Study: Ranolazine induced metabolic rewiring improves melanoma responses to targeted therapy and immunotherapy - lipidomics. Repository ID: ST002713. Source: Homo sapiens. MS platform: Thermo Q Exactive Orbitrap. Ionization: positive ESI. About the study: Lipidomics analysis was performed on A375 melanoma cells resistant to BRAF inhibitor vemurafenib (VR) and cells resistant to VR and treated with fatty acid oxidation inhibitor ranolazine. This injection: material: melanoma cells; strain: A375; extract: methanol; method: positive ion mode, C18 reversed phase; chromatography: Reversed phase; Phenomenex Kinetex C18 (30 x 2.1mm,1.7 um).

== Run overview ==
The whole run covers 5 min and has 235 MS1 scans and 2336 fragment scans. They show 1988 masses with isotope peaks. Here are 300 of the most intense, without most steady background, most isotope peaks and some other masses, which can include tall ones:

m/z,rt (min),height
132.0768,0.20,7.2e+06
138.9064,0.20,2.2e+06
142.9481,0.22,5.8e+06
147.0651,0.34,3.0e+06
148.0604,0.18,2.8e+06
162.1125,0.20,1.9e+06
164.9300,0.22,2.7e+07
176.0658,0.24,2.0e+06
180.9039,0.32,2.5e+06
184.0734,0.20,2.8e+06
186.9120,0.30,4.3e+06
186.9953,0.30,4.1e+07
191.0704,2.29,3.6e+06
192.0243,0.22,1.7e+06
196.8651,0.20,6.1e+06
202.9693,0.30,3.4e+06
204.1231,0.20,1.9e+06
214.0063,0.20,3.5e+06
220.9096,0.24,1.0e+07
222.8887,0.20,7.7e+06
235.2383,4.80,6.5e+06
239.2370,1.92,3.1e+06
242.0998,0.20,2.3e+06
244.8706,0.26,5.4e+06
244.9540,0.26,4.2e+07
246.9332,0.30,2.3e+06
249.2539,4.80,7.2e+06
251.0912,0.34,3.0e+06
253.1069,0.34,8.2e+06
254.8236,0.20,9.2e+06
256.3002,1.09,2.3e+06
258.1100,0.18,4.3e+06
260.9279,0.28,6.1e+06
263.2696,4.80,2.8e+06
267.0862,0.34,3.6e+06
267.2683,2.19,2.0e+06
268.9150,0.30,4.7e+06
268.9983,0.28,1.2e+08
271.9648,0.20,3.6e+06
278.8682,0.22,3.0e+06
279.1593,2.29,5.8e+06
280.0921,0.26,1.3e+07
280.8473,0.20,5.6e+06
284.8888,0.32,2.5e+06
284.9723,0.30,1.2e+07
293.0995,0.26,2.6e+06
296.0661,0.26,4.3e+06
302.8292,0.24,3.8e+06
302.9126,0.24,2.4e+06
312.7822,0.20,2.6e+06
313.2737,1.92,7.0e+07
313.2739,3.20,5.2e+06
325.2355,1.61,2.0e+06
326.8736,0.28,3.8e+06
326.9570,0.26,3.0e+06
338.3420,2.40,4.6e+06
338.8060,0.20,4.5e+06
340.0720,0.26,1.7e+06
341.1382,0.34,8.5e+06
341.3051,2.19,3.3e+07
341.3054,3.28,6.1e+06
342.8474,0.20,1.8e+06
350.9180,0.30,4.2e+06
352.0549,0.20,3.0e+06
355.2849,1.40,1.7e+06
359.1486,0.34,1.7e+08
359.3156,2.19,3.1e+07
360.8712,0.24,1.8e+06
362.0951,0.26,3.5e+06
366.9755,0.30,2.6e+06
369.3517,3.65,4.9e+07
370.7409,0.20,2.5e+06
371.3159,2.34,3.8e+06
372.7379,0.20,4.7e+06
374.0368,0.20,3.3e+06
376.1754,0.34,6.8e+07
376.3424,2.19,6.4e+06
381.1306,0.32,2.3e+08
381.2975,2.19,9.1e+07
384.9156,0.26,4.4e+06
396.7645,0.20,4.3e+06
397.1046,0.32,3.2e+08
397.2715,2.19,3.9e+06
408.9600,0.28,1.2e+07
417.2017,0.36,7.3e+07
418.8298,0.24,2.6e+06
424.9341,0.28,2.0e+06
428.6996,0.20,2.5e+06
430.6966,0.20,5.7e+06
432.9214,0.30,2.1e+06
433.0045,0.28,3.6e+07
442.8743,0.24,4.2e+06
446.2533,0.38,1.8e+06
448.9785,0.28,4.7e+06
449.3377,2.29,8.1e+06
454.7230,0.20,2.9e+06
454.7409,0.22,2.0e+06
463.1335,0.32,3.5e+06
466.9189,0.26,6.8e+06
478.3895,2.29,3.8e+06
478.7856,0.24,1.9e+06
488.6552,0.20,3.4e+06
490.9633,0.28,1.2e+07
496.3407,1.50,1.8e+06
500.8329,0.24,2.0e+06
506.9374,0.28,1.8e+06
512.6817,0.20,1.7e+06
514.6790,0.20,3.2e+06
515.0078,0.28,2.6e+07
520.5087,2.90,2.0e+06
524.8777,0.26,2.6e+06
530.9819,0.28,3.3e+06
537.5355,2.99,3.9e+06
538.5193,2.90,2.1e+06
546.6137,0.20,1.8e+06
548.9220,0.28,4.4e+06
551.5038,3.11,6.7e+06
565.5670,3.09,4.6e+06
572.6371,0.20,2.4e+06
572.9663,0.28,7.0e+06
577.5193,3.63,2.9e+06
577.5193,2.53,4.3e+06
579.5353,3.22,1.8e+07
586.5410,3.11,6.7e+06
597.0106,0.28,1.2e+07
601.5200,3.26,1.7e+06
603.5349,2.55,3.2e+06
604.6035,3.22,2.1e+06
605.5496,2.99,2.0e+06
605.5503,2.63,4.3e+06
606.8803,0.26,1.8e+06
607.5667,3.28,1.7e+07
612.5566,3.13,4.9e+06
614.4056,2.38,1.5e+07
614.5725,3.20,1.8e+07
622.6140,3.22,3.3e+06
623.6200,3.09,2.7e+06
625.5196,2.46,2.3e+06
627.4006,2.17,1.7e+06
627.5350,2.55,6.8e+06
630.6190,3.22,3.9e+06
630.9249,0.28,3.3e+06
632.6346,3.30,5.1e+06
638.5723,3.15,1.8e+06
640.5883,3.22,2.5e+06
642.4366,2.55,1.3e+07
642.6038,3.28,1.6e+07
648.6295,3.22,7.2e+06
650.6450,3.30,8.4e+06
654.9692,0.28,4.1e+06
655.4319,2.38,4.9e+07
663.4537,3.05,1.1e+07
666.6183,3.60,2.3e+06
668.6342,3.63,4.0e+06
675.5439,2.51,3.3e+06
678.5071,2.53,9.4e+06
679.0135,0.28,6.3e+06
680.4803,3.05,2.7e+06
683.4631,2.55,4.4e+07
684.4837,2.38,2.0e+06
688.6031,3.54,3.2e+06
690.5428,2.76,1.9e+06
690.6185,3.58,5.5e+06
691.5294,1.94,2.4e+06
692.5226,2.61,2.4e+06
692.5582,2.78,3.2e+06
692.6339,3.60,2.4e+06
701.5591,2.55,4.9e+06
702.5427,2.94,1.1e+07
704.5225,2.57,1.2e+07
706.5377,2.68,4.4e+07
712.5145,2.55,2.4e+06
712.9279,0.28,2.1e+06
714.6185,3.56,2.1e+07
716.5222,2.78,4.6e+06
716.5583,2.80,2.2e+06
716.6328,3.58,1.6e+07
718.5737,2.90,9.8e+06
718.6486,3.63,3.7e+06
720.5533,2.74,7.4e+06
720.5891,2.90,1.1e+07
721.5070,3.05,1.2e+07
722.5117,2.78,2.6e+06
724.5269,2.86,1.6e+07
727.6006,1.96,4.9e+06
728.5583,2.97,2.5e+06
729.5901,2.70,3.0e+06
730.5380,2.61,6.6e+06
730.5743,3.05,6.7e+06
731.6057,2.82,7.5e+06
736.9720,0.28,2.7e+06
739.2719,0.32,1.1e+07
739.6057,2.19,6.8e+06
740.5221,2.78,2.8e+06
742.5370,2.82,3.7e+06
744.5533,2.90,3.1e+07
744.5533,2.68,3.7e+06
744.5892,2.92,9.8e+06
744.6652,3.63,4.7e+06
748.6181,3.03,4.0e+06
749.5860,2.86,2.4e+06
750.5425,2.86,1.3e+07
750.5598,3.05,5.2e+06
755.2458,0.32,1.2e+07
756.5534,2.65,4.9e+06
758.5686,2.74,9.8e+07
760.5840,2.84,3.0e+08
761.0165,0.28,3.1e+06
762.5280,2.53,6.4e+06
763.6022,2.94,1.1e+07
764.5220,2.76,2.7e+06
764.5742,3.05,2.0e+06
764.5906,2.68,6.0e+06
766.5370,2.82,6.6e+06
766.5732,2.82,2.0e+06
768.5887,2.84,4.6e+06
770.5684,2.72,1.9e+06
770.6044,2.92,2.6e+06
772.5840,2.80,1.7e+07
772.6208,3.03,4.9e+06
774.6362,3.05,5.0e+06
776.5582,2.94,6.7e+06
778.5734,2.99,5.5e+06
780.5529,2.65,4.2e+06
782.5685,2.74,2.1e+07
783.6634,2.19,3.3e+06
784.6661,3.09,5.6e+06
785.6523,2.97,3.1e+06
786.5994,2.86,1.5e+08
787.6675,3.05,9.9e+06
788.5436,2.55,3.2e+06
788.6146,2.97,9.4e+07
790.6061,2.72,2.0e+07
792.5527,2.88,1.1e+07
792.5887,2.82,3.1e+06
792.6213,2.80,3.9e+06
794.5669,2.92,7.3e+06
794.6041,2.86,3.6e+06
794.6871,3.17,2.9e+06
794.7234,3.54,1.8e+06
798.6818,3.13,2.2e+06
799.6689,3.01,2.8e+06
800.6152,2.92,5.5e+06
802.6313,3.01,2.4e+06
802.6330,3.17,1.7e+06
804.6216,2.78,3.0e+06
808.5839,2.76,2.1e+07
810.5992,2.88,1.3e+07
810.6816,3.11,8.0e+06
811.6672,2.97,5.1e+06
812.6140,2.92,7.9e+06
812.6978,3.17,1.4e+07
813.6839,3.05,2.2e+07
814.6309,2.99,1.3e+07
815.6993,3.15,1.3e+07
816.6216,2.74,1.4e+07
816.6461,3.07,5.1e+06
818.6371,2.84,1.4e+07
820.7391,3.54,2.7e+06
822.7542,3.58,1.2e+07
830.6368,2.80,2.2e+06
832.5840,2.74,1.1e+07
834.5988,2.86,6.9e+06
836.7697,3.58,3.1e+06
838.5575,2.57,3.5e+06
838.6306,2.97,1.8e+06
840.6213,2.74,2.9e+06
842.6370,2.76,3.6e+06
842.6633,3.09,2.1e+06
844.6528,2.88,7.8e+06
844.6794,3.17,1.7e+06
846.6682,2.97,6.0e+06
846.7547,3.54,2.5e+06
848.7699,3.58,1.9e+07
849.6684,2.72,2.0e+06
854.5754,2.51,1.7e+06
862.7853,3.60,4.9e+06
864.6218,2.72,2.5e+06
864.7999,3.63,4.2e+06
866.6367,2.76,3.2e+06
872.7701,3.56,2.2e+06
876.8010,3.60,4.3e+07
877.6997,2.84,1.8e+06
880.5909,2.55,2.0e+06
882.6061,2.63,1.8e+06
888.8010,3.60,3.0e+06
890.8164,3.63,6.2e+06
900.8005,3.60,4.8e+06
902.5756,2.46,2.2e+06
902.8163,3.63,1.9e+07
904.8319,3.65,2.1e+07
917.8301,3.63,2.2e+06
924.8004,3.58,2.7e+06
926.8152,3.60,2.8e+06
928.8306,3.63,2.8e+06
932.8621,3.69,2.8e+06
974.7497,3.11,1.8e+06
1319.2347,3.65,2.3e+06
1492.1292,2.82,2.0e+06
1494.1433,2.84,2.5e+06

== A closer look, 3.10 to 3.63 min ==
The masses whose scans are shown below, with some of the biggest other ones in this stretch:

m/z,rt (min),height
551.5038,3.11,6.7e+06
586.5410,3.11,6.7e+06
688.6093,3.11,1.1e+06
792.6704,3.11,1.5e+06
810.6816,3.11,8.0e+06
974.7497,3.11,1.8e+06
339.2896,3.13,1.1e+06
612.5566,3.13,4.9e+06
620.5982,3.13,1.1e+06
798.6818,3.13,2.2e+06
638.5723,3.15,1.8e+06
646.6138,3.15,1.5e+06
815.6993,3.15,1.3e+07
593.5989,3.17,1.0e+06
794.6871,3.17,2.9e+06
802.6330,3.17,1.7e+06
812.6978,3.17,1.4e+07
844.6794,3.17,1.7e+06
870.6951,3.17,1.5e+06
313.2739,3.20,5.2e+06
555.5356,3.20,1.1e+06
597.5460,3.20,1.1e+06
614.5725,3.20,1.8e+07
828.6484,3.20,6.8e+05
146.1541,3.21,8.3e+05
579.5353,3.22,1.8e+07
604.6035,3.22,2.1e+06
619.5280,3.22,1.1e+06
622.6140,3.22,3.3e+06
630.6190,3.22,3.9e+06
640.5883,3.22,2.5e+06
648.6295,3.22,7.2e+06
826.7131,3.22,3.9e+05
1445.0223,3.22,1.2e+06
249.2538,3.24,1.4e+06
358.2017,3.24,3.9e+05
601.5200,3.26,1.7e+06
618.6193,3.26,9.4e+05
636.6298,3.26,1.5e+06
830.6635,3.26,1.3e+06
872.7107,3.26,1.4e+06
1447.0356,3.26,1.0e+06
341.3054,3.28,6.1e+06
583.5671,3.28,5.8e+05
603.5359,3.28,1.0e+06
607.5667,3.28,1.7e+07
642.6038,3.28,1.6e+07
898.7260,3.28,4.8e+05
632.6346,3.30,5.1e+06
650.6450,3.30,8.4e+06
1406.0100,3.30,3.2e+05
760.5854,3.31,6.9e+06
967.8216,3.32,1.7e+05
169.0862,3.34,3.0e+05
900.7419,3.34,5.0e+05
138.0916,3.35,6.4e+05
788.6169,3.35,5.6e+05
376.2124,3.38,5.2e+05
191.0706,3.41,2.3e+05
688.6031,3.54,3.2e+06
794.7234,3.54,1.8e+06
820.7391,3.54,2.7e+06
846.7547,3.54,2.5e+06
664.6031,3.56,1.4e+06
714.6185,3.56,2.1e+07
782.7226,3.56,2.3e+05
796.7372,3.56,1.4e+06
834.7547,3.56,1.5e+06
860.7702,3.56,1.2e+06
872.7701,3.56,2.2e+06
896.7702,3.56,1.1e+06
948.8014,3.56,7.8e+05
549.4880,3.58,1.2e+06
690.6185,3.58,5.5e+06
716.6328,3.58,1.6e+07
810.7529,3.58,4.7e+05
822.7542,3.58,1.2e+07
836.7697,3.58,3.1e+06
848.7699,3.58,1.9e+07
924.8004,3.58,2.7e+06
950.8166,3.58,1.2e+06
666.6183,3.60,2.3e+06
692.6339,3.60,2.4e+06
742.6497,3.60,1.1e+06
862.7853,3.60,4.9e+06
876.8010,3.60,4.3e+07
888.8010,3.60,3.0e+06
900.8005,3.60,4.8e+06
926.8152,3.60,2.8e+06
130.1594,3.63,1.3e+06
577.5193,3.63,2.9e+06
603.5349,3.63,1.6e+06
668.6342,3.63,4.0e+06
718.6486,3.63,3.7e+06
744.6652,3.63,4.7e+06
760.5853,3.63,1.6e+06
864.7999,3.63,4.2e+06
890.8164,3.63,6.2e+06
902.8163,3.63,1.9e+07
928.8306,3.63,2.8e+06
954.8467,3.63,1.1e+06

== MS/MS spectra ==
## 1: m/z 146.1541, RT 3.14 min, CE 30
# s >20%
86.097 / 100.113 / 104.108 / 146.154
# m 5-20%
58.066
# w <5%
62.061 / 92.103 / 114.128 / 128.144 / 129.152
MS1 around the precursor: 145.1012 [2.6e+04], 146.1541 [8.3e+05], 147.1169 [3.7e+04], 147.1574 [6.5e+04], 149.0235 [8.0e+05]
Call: Ion C8H20NO+, likely [M+H]+ of C8H19NO; structure open.
Assigned peaks:
- 146.154 C8H20NO+ precursor
- 128.144 C8H18N+ (H2O lost)
- 114.128 C7H16N+ (CH4O lost)
- 104.108 C5H14NO+ (C3H6 lost)
- 100.113 C6H14N+ (C2H6O lost)
- 86.097 C5H12N+ (C3H8O lost)
- 62.061 C2H8NO+ (C6H12 lost)
- 58.066 C3H8N+ (C5H12O lost)
Ranked candidates for C8H19NO [M+H]+:
- N-ethyl-N-propylpropan-1-amine oxide, CCC[N+]([O-])(CC)CCC (31%)
- CCCC[N+](C)([O-])CCC (in silico) (6%)
- something else (63%)

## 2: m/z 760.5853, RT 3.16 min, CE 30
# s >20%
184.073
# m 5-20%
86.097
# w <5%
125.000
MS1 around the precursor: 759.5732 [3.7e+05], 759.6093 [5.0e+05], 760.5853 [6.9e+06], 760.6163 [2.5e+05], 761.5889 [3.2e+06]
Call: Level 3: PC 34:1 | C42H82NO8P | [M+H]+.
Assigned peaks:
- 184.073 C5H15NO4P+
- 86.097 C5H12N+

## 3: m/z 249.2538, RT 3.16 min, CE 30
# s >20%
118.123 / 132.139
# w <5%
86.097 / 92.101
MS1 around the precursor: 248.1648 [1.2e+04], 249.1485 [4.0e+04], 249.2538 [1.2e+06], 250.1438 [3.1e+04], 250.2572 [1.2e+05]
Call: Low-mass fragments fit 132.139 C7H18NO+, 118.123 C6H16NO+.

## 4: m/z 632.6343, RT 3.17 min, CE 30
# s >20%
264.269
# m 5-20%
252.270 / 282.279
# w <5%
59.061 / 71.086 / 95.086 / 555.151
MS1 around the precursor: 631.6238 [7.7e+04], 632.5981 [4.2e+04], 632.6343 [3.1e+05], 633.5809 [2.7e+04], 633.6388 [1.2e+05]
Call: ceramide; Cer 18:1;O2/24:0; C42H83NO3; [M+H-H2O]+. Double-bond positions are not determined.
Assigned peaks:
- 252.270 C17H34N+

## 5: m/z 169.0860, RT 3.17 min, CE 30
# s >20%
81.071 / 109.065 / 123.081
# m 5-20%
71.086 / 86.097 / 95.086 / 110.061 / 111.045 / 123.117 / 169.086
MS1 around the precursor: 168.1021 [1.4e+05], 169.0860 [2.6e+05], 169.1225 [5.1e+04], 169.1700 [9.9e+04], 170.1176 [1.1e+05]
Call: Level 4: C9H12O3 | [M+H]+.
Assigned peaks:
- 169.086 C9H13O3+ precursor
- 123.081 C8H11O+ (CH2O2 lost)
- 111.045 C6H7O2+ (C3H6O lost)
- 109.065 C7H9O+ (C2H4O2 lost)
- 95.086 C7H11+ (C2H2O3 lost)
- 81.071 C6H9+ (C3H4O3 lost)
- 71.086 C5H11+ (C4H2O3 lost)

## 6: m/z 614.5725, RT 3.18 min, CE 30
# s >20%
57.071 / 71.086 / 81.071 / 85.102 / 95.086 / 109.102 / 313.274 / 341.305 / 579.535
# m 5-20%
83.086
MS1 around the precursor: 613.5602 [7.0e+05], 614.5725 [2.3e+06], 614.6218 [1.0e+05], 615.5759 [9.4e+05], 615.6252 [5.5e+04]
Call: Fragments are those of a diacylglycerol. Mass fits DG 16:0_18:0, C37H72O5, as [M+NH4]+.
Assigned peaks:
- 341.305 C21H41O3+
- 109.102 C8H13+
- 95.086 C7H11+
- 85.102 C6H13+
- 83.086 C6H11+
- 81.071 C6H9+
- 71.086 C5H11+
- 57.071 C4H9+

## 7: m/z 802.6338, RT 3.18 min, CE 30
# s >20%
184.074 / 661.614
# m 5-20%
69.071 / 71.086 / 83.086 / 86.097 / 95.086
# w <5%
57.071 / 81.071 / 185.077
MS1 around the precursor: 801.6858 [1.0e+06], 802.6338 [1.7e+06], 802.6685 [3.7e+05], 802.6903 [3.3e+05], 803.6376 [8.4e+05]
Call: Ion formula C45H89NO8P+; adduct and structure open. Class: Glycerophospholipids.
Assigned peaks:
- 184.074 C5H15NO4P+
- 95.086 C7H11+
- 86.097 C5H12N+
- 83.086 C6H11+
- 81.071 C6H9+
- 71.086 C5H11+
- 69.071 C5H9+
- 57.071 C4H9+

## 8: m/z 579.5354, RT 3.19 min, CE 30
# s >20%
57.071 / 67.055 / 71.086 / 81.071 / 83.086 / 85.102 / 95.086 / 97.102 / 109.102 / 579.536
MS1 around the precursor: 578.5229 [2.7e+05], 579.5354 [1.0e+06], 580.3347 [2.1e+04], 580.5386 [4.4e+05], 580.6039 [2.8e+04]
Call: Elutes with scan 6, and together they fit one molecule, C37H72O5, as [M+NH4]+ there and [M+H-H2O]+ here. That would make the ion C37H71O4+.
Assigned peaks:
- 579.536 C37H71O4+ precursor
- 109.102 C8H13+
- 97.102 C7H13+
- 95.086 C7H11+
- 85.102 C6H13+
- 83.086 C6H11+
- 81.071 C6H9+
- 71.086 C5H11+
- 67.055 C5H7+
- 57.071 C4H9+

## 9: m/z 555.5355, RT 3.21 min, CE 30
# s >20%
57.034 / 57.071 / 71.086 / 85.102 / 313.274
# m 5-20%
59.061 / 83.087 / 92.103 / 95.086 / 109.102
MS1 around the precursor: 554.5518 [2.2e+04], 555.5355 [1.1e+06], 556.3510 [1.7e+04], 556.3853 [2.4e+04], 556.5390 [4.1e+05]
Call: Ion formula C35H71O4+; adduct and structure open.
Assigned peaks:
- 313.274 C19H37O3+
- 109.102 C8H13+
- 95.086 C7H11+
- 85.102 C6H13+
- 83.087 C6H11+
- 71.086 C5H11+
- 57.071 C4H9+
- 57.034 C3H5O+

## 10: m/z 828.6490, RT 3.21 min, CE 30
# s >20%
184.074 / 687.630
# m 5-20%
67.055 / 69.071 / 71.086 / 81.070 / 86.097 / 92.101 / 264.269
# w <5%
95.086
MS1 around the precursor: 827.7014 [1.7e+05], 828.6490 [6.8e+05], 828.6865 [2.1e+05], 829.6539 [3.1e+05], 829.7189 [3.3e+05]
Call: Ion formula C47H91NO8P+; adduct and structure open.
Assigned peaks:
- 687.630 C45H83O4+ (C2H8NO4P lost)
- 184.074 C5H15NO4P+
- 95.086 C7H11+
- 86.097 C5H12N+
- 81.070 C6H9+
- 71.086 C5H11+
- 69.071 C5H9+
- 67.055 C5H7+

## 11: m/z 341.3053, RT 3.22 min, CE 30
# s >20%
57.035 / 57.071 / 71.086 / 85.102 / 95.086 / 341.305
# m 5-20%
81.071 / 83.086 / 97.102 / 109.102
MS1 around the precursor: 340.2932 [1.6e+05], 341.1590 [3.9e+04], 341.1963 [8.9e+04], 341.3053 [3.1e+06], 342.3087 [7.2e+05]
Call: Ion formula C21H41O3+; adduct and structure open. May be an in-source fragment.
Assigned peaks:
- 341.305 C21H41O3+ precursor
- 109.102 C8H13+
- 97.102 C7H13+
- 95.086 C7H11+
- 85.102 C6H13+
- 83.086 C6H11+
- 81.071 C6H9+
- 71.086 C5H11+
- 57.071 C4H9+
- 57.035 C3H5O+

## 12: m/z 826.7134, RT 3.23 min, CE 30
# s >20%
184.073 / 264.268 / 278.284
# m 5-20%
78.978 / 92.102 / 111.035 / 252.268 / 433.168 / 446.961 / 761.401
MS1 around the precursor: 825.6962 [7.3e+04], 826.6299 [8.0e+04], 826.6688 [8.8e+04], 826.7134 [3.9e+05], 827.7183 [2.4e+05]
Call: Fragments are those of a hexosylceramide. Mass fits HexCer 43:1;O2, C49H95NO8, as [M+H]+.

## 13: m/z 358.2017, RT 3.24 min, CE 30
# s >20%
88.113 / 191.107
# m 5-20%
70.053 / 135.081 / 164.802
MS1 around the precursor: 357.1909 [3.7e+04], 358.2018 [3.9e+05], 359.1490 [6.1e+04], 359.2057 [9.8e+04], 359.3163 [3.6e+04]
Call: Ion formula C21H28NO4+; adduct and structure open.
Assigned peaks:
- 191.107 C12H15O2+ (C9H13NO2 lost)
- 135.081 C9H11O+
- 88.113 C5H14N+

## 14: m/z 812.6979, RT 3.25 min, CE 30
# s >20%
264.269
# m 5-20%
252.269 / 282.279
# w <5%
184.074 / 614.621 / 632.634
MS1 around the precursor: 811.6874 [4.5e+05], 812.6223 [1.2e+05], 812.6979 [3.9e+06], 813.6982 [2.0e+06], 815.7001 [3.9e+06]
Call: Level 3: HexCer 18:1;O2/24:0 | C48H93NO8 | [M+H]+.

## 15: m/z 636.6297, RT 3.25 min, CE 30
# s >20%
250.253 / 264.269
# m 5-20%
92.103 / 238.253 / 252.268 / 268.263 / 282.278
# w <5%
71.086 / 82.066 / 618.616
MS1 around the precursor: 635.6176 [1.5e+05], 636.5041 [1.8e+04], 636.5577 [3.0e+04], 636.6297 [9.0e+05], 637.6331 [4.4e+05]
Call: Tentative composition C41H82NO3+. This ion alone may not settle the call.

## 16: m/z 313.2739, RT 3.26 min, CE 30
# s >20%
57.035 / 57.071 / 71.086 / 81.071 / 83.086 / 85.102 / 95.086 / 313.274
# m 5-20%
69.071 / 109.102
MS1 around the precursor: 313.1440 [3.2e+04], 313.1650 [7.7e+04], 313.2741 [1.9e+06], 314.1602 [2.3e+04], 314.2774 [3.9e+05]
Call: Ion formula C19H37O3+; adduct and structure open. May be an in-source fragment.
Assigned peaks:
- 313.274 C19H37O3+ precursor
- 109.102 C8H13+
- 95.086 C7H11+
- 85.102 C6H13+
- 83.086 C6H11+
- 81.071 C6H9+
- 71.086 C5H11+
- 69.071 C5H9+
- 57.071 C4H9+
- 57.035 C3H5O+

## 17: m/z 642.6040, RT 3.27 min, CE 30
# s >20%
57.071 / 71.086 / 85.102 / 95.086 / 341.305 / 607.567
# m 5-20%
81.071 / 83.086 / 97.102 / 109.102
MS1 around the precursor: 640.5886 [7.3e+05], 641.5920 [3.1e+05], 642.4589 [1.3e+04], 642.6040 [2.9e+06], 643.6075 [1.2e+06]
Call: [M+NH4]+ of DG 18:0_18:0, C39H76O5 (rule-based lipid annotation).
Assigned peaks:
- 607.567 C39H75O4+ (H2O + NH3 lost)
- 109.102 C8H13+
- 97.102 C7H13+
- 95.086 C7H11+
- 85.102 C6H13+
- 83.086 C6H11+
- 81.071 C6H9+
- 71.086 C5H11+
- 57.071 C4H9+

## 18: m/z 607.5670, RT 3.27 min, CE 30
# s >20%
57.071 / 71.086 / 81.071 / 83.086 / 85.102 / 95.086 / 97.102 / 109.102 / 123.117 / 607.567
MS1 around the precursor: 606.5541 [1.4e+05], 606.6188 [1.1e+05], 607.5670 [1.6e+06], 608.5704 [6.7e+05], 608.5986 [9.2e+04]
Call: Elutes with scan 17, and the two masses fit one molecule, C39H76O5, as [M+NH4]+ there and [M+H-H2O]+ here. That would make the ion C39H75O4+.
Assigned peaks:
- 607.567 C39H75O4+ precursor
- 123.117 C9H15+
- 109.102 C8H13+
- 97.102 C7H13+
- 95.086 C7H11+
- 85.102 C6H13+
- 83.086 C6H11+
- 81.071 C6H9+
- 71.086 C5H11+
- 57.071 C4H9+

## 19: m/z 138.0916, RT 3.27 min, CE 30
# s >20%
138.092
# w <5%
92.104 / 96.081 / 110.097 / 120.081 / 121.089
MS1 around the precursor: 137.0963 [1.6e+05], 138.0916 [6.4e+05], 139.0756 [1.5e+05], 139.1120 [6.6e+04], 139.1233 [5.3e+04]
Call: Ion formula C8H12NO+; adduct and structure open.
Assigned peaks:
- 138.092 C8H12NO+ precursor
- 121.089 C8H11N+•
- 120.081 C8H10N+ (H2O lost)
- 110.097 C7H12N+ (CO lost)
- 96.081 C6H10N+ (C2H2O lost)

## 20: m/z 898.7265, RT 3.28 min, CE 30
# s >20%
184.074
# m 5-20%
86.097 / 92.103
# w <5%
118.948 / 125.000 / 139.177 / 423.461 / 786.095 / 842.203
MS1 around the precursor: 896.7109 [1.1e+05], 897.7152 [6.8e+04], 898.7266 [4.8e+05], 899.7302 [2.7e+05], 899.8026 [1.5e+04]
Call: Level 3: PC 44:2 | C52H100NO8P | [M+H]+.
Assigned peaks:
- 184.074 C5H15NO4P+
- 86.097 C5H12N+

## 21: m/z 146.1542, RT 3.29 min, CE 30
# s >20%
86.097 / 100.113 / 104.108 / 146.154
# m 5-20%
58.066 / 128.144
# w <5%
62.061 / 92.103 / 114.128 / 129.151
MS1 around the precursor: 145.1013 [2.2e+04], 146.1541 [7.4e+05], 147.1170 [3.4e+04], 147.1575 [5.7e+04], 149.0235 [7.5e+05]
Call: Ion C8H20NO+, likely [M+H]+ of C8H19NO; structure open. Class: Organonitrogen compounds.
Assigned peaks:
- 146.154 C8H20NO+ precursor
- 128.144 C8H18N+ (H2O lost)
- 104.108 C5H14NO+ (C3H6 lost)
- 100.113 C6H14N+ (C2H6O lost)
- 86.097 C5H12N+ (C3H8O lost)
- 62.061 C2H8NO+ (C6H12 lost)
- 58.066 C3H8N+ (C5H12O lost)
Ranked candidates for C8H19NO [M+H]+:
- N-ethyl-N-propylpropan-1-amine oxide, CCC[N+]([O-])(CC)CCC (31%)
- CCCC[N+](C)([O-])CCC (in silico) (6%)
- something else (63%)

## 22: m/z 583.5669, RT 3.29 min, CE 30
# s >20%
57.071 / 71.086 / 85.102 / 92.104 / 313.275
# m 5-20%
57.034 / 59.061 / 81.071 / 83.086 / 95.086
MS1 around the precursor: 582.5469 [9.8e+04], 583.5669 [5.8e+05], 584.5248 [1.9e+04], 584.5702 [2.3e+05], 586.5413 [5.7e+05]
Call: Ion formula C37H75O4+; adduct and structure open.
Assigned peaks:
- 313.275 C19H37O3+
- 95.086 C7H11+
- 85.102 C6H13+
- 83.086 C6H11+
- 81.071 C6H9+
- 71.086 C5H11+
- 57.071 C4H9+
- 57.034 C3H5O+

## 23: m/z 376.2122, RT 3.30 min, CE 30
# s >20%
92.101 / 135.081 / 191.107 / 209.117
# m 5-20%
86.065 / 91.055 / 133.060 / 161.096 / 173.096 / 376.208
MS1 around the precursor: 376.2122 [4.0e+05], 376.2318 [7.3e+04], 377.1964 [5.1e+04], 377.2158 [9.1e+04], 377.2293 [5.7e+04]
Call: Ion formula C21H30NO5+; adduct and structure open. This ion alone may not settle the call.
Assigned peaks:
- 191.107 C12H15O2+ (C9H15NO3 lost)
- 173.096 C12H13O+
- 161.096 C11H13O+
- 135.081 C9H11O+
- 91.055 C7H7+

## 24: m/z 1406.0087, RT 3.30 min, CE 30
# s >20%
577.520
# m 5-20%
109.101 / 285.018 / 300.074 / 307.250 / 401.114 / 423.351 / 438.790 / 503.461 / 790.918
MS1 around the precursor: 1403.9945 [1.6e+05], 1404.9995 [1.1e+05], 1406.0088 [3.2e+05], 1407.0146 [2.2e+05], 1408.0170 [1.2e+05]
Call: Tentative composition C77H147O17P2+. This ion alone may not settle the call. Much of the strong signal is not assigned to this ion.

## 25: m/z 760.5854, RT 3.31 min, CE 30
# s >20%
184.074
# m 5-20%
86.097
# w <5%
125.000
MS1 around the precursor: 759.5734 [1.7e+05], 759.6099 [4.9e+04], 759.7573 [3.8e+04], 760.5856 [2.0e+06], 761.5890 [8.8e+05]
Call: Fragments are those of a phosphatidylcholine. Mass fits PC 34:1, C42H82NO8P, as [M+H]+.
Assigned peaks:
- 184.074 C5H15NO4P+
- 86.097 C5H12N+

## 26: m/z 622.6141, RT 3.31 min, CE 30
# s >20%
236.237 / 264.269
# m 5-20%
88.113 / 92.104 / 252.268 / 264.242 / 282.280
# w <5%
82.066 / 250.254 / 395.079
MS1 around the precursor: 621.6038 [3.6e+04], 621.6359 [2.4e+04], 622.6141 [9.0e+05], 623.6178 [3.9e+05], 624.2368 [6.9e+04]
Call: Cer 40:1;O2, C40H79NO3, [M+H]+; ceramide by its class-specific fragments.
Assigned peaks:
- 282.280 C18H36NO+
- 250.254 C17H32N+
- 88.113 C5H14N+
- 82.066 C5H8N+

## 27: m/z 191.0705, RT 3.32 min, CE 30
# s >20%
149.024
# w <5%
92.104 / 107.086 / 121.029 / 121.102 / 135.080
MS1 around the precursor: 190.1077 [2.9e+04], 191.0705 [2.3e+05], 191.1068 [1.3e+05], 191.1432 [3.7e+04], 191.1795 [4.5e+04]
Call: Ion formula C11H11O3+; adduct and structure open.
Assigned peaks:
- 149.024 C8H5O3+ (C3H6 lost)
- 135.080 C9H11O+ (C2O2 lost)
Ranked candidates for C11H12O4 [M+H-H2O]+:
- 2-propoxycarbonylbenzoic acid, CCCOC(=O)c1ccccc1C(=O)O (24%)
- something else (76%)

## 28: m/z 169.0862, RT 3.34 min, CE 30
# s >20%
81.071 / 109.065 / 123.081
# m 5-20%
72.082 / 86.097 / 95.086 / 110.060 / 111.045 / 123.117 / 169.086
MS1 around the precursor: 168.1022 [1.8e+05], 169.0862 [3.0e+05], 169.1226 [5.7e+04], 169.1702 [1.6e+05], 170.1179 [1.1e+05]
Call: Level 4: C9H13O3+.
Assigned peaks:
- 169.086 C9H13O3+ precursor
- 123.081 C8H11O+ (CH2O2 lost)
- 111.045 C6H7O2+ (C3H6O lost)
- 109.065 C7H9O+ (C2H4O2 lost)
- 95.086 C7H11+ (C2H2O3 lost)
- 81.071 C6H9+ (C3H4O3 lost)

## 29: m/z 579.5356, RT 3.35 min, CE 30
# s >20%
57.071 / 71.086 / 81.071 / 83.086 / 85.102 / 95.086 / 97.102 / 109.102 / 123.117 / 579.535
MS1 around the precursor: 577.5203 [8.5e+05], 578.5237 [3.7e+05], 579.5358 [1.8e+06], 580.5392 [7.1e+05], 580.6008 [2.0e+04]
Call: Appears at about the same time as scan 6, and the two masses fit one molecule, C37H72O5, as [M+NH4]+ there and [M+H-H2O]+ here. That would make the ion C37H71O4+.
Assigned peaks:
- 579.535 C37H71O4+ precursor
- 123.117 C9H15+
- 109.102 C8H13+
- 97.102 C7H13+
- 95.086 C7H11+
- 85.102 C6H13+
- 83.086 C6H11+
- 81.071 C6H9+
- 71.086 C5H11+
- 57.071 C4H9+

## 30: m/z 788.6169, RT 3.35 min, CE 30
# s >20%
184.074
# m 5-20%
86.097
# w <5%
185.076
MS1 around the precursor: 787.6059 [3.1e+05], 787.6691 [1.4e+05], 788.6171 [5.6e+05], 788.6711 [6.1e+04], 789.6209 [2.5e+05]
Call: Lipid: PC 36:1 (C44H86NO8P, [M+H]+).
Assigned peaks:
- 184.074 C5H15NO4P+
- 86.097 C5H12N+

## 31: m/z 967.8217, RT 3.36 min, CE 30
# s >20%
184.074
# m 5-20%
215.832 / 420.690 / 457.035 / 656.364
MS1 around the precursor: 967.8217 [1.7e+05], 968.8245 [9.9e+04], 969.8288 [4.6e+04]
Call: Tentative composition C57H112N2O7P+.
Assigned peaks:
- 184.074 C5H15NO4P+

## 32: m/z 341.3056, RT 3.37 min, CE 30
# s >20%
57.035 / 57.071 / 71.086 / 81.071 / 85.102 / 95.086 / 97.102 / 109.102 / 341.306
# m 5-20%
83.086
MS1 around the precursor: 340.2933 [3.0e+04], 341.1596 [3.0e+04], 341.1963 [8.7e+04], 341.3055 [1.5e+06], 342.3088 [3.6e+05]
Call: Ion formula C21H41O3+; adduct and structure open. Class: Glycerolipids. May be an in-source fragment.
Assigned peaks:
- 341.306 C21H41O3+ precursor
- 109.102 C8H13+
- 97.102 C7H13+
- 95.086 C7H11+
- 85.102 C6H13+
- 83.086 C6H11+
- 81.071 C6H9+
- 71.086 C5H11+
- 57.071 C4H9+
- 57.035 C3H5O+

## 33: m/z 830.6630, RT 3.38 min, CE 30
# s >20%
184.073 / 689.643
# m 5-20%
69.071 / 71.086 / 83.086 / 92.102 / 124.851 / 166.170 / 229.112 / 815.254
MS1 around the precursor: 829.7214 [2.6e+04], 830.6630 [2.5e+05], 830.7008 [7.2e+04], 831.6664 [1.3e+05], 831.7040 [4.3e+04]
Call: Ion formula C47H93NO8P+; adduct and structure open.
Assigned peaks:
- 184.073 C5H15NO4P+
- 83.086 C6H11+
- 71.086 C5H11+
- 69.071 C5H9+

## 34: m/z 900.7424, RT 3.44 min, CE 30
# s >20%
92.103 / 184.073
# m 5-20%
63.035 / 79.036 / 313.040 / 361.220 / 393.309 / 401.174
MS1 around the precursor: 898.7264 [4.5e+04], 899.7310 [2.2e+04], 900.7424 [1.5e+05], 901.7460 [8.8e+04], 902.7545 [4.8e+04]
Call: PC 44:1, C52H102NO8P, [M+H]+; phosphatidylcholine by its class-specific fragments.
Assigned peaks:
- 401.174 C19H30O7P+
- 361.220 C25H29O2+
- 184.073 C5H15NO4P+

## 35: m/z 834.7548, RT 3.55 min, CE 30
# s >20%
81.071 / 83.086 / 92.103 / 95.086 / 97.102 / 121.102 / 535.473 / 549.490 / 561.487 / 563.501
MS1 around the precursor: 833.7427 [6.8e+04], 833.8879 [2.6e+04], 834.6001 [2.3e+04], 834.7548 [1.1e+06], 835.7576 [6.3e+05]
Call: Ion formula C52H100NO6+; adduct and structure open. Class: Glycerolipids.
Assigned peaks:
- 549.490 C35H65O4+
- 121.102 C9H13+
- 97.102 C7H13+
- 95.086 C7H11+
- 83.086 C6H11+
- 81.071 C6H9+

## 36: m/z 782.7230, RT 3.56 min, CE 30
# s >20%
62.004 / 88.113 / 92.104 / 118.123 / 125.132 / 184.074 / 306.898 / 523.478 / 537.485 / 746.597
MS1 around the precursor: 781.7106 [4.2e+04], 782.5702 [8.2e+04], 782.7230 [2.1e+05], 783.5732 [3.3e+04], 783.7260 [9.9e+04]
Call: Formula only (level 4): ion C48H96NO6+; adduct uncertain.
Assigned peaks:
- 118.123 C6H16NO+
- 88.113 C5H14N+

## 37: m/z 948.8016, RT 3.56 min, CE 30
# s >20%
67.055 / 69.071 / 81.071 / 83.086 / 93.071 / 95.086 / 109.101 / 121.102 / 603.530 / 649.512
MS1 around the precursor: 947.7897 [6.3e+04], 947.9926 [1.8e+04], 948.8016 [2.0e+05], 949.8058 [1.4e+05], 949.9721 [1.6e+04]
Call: Ion formula C59H107NNaO6+; adduct and structure open. This ion alone may not settle the call.
Assigned peaks:
- 121.102 C9H13+
- 109.101 C8H13+
- 95.086 C7H11+
- 93.071 C7H9+
- 83.086 C6H11+
- 81.071 C6H9+
- 69.071 C5H9+
- 67.055 C5H7+

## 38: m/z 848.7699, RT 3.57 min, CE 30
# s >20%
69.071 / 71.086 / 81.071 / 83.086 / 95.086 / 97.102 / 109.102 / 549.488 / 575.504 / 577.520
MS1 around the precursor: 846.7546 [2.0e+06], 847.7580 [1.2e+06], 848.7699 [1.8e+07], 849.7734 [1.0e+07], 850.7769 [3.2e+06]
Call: Lipid: TG 50:2 (C53H98O6, [M+NH4]+).
Assigned peaks:
- 577.520 C37H69O4+
- 109.102 C8H13+
- 97.102 C7H13+
- 95.086 C7H11+
- 83.086 C6H11+
- 81.071 C6H9+
- 71.086 C5H11+
- 69.071 C5H9+

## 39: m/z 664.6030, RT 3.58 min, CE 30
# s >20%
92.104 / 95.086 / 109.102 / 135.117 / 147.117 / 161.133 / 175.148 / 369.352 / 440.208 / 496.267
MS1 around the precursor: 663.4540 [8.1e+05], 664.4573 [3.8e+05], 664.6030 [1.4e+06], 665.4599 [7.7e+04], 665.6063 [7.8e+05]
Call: Ion formula C45H78NO2+; adduct and structure open.
Assigned peaks:
- 369.352 C27H45+
- 175.148 C13H19+
- 161.133 C12H17+
- 147.117 C11H15+
- 135.117 C10H15+
- 109.102 C8H13+
- 95.086 C7H11+

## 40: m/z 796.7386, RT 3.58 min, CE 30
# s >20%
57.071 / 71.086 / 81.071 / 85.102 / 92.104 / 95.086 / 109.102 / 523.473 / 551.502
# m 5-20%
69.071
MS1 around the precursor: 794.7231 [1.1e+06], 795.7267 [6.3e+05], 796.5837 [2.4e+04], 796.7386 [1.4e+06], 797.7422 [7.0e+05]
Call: Lipid: TG 46:0 (C49H94O6, [M+NH4]+).
Assigned peaks:
- 523.473 C33H63O4+
- 109.102 C8H13+
- 95.086 C7H11+
- 85.102 C6H13+
- 81.071 C6H9+
- 71.086 C5H11+
- 69.071 C5H9+
- 57.071 C4H9+

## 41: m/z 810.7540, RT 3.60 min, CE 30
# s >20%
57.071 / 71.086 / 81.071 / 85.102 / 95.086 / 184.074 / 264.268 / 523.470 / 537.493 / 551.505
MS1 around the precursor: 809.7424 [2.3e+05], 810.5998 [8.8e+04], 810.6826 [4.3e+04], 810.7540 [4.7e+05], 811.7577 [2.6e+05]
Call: [M+NH4]+ of TG 47:0, C50H96O6 (rule-based lipid annotation).
Assigned peaks:
- 551.505 C35H67O4+
- 537.493 C34H65O4+
- 95.086 C7H11+
- 85.102 C6H13+
- 81.071 C6H9+
- 71.086 C5H11+
- 57.071 C4H9+

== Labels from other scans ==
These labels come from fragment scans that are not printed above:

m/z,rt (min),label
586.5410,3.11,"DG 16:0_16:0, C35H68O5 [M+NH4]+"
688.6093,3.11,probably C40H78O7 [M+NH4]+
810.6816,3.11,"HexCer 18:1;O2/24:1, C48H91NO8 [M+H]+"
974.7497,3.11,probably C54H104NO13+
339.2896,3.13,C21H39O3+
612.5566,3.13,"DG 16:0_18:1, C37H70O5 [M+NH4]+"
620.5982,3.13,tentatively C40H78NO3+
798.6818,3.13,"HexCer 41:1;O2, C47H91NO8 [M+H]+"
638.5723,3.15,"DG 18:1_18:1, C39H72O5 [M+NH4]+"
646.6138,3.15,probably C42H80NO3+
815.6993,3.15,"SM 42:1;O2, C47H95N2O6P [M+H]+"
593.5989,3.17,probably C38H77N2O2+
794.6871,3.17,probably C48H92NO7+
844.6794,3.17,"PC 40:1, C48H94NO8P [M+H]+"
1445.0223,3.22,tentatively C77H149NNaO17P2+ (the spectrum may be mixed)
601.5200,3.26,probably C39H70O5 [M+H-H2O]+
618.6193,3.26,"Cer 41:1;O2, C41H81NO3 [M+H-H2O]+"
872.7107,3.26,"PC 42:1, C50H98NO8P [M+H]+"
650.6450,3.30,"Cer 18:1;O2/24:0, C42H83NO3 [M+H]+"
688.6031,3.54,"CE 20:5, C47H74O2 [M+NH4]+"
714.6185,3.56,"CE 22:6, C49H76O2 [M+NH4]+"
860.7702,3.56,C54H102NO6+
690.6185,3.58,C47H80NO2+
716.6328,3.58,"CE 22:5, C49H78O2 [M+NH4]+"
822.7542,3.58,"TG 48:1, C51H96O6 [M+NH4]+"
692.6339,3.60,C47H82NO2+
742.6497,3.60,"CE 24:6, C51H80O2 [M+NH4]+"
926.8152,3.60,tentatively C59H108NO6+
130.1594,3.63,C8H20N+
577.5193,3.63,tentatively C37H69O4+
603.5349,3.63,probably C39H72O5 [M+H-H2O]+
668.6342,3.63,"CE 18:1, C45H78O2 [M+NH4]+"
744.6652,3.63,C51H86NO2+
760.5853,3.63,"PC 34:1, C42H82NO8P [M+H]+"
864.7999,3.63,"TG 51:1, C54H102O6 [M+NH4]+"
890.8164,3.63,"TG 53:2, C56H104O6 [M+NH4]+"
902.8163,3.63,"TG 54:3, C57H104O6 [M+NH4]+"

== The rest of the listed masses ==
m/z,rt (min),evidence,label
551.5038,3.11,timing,probably [M+H-H2O]+ of the molecule that gives 586.5410 (DG 16:0_16:0)
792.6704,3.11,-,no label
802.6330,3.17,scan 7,C45H89NO8P+
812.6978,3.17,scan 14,"HexCer 18:1;O2/24:0, C48H93NO8 [M+H]+"
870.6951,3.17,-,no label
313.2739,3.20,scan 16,C19H37O3+
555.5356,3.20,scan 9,C35H71O4+
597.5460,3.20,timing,probably [M+H]+ of the molecule that gives 614.5725 (DG 16:0_18:0)
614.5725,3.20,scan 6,"DG 16:0_18:0, C37H72O5 [M+NH4]+"
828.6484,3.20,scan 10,C47H91NO8P+
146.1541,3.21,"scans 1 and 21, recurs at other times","probably C8H19NO [M+H]+ (perhaps background, or a peak's tail)"
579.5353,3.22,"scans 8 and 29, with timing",probably [M+H-H2O]+ of the molecule that gives 614.5725 (DG 16:0_18:0)
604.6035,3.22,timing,probably [M+H-H2O]+ of the molecule that gives 622.6140 (Cer 40:1;O2)
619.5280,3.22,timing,probably [M+Na]+ of the molecule that gives 614.5725 (DG 16:0_18:0)
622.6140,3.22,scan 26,"Cer 40:1;O2, C40H79NO3 [M+H]+"
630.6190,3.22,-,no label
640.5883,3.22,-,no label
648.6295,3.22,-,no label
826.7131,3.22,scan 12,"HexCer 43:1;O2, C49H95NO8 [M+H]+"
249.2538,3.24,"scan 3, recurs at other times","no label (perhaps background, or a peak's tail)"
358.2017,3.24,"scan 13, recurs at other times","C21H28NO4+ (perhaps background, or a peak's tail)"
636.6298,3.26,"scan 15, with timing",probably [M+H]+ of the molecule that gives 618.6193 (Cer 41:1;O2)
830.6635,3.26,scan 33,C47H93NO8P+
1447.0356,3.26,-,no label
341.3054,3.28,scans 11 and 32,C21H41O3+
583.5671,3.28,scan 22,C37H75O4+
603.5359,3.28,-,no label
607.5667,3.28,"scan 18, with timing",probably [M+H-H2O]+ of the molecule that gives 642.6038 (DG 18:0_18:0)
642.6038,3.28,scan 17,"DG 18:0_18:0, C39H76O5 [M+NH4]+"
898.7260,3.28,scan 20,"PC 44:2, C52H100NO8P [M+H]+"
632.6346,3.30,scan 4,"Cer 18:1;O2/24:0, C42H83NO3 [M+H-H2O]+"
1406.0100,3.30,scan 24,tentatively C77H147O17P2+ (the spectrum may be mixed)
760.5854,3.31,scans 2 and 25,"PC 34:1, C42H82NO8P [M+H]+"
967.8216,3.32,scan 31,tentatively C57H112N2O7P+
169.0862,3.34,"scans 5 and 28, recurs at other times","probably C9H12O3 [M+H]+ (perhaps background, or a peak's tail)"
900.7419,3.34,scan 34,"PC 44:1, C52H102NO8P [M+H]+"
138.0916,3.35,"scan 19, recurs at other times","C8H12NO+ (perhaps background, or a peak's tail)"
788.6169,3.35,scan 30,"PC 36:1, C44H86NO8P [M+H]+"
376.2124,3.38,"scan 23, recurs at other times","probably C21H30NO5+ (perhaps background, or a peak's tail)"
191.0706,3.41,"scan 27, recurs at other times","C11H11O3+ (perhaps background, or a peak's tail)"
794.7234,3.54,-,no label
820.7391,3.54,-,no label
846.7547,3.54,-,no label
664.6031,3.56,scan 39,C45H78NO2+
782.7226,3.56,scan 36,C48H96NO6+
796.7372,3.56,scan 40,"TG 46:0, C49H94O6 [M+NH4]+"
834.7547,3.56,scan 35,C52H100NO6+
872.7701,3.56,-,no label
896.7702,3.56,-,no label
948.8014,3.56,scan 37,probably C59H107NNaO6+
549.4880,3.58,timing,probably an in-source fragment of the molecule that gives 834.7547 (C52H100NO6+)
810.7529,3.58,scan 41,"TG 47:0, C50H96O6 [M+NH4]+"
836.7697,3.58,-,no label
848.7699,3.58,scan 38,"TG 50:2, C53H98O6 [M+NH4]+"
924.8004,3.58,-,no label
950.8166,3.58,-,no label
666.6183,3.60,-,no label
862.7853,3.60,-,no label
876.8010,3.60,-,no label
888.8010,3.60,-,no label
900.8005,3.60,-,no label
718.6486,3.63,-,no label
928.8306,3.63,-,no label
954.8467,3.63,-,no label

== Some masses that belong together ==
- At 3.11 min, 2 masses probably come from one molecule, DG 16:0_16:0 (C35H68O5): 586.5410 [M+NH4]+ and 551.5038 [M+H-H2O]+.
- At 3.20 min, 4 masses probably come from one molecule, DG 16:0_18:0 (C37H72O5): 614.5725 [M+NH4]+, 597.5460 [M+H]+, 619.5280 [M+Na]+ and 579.5353 [M+H-H2O]+.
- At 3.22 min, 2 masses probably come from one molecule, Cer 40:1;O2 (C40H79NO3): 622.6140 [M+H]+ and 604.6035 [M+H-H2O]+.
- At 3.26 min, 2 masses probably come from one molecule, Cer 41:1;O2 (C41H81NO3): 618.6193 [M+H-H2O]+ and 636.6298 [M+H]+.
- At 3.28 min, 2 masses probably come from one molecule, DG 18:0_18:0 (C39H76O5): 642.6038 [M+NH4]+ and 607.5667 [M+H-H2O]+.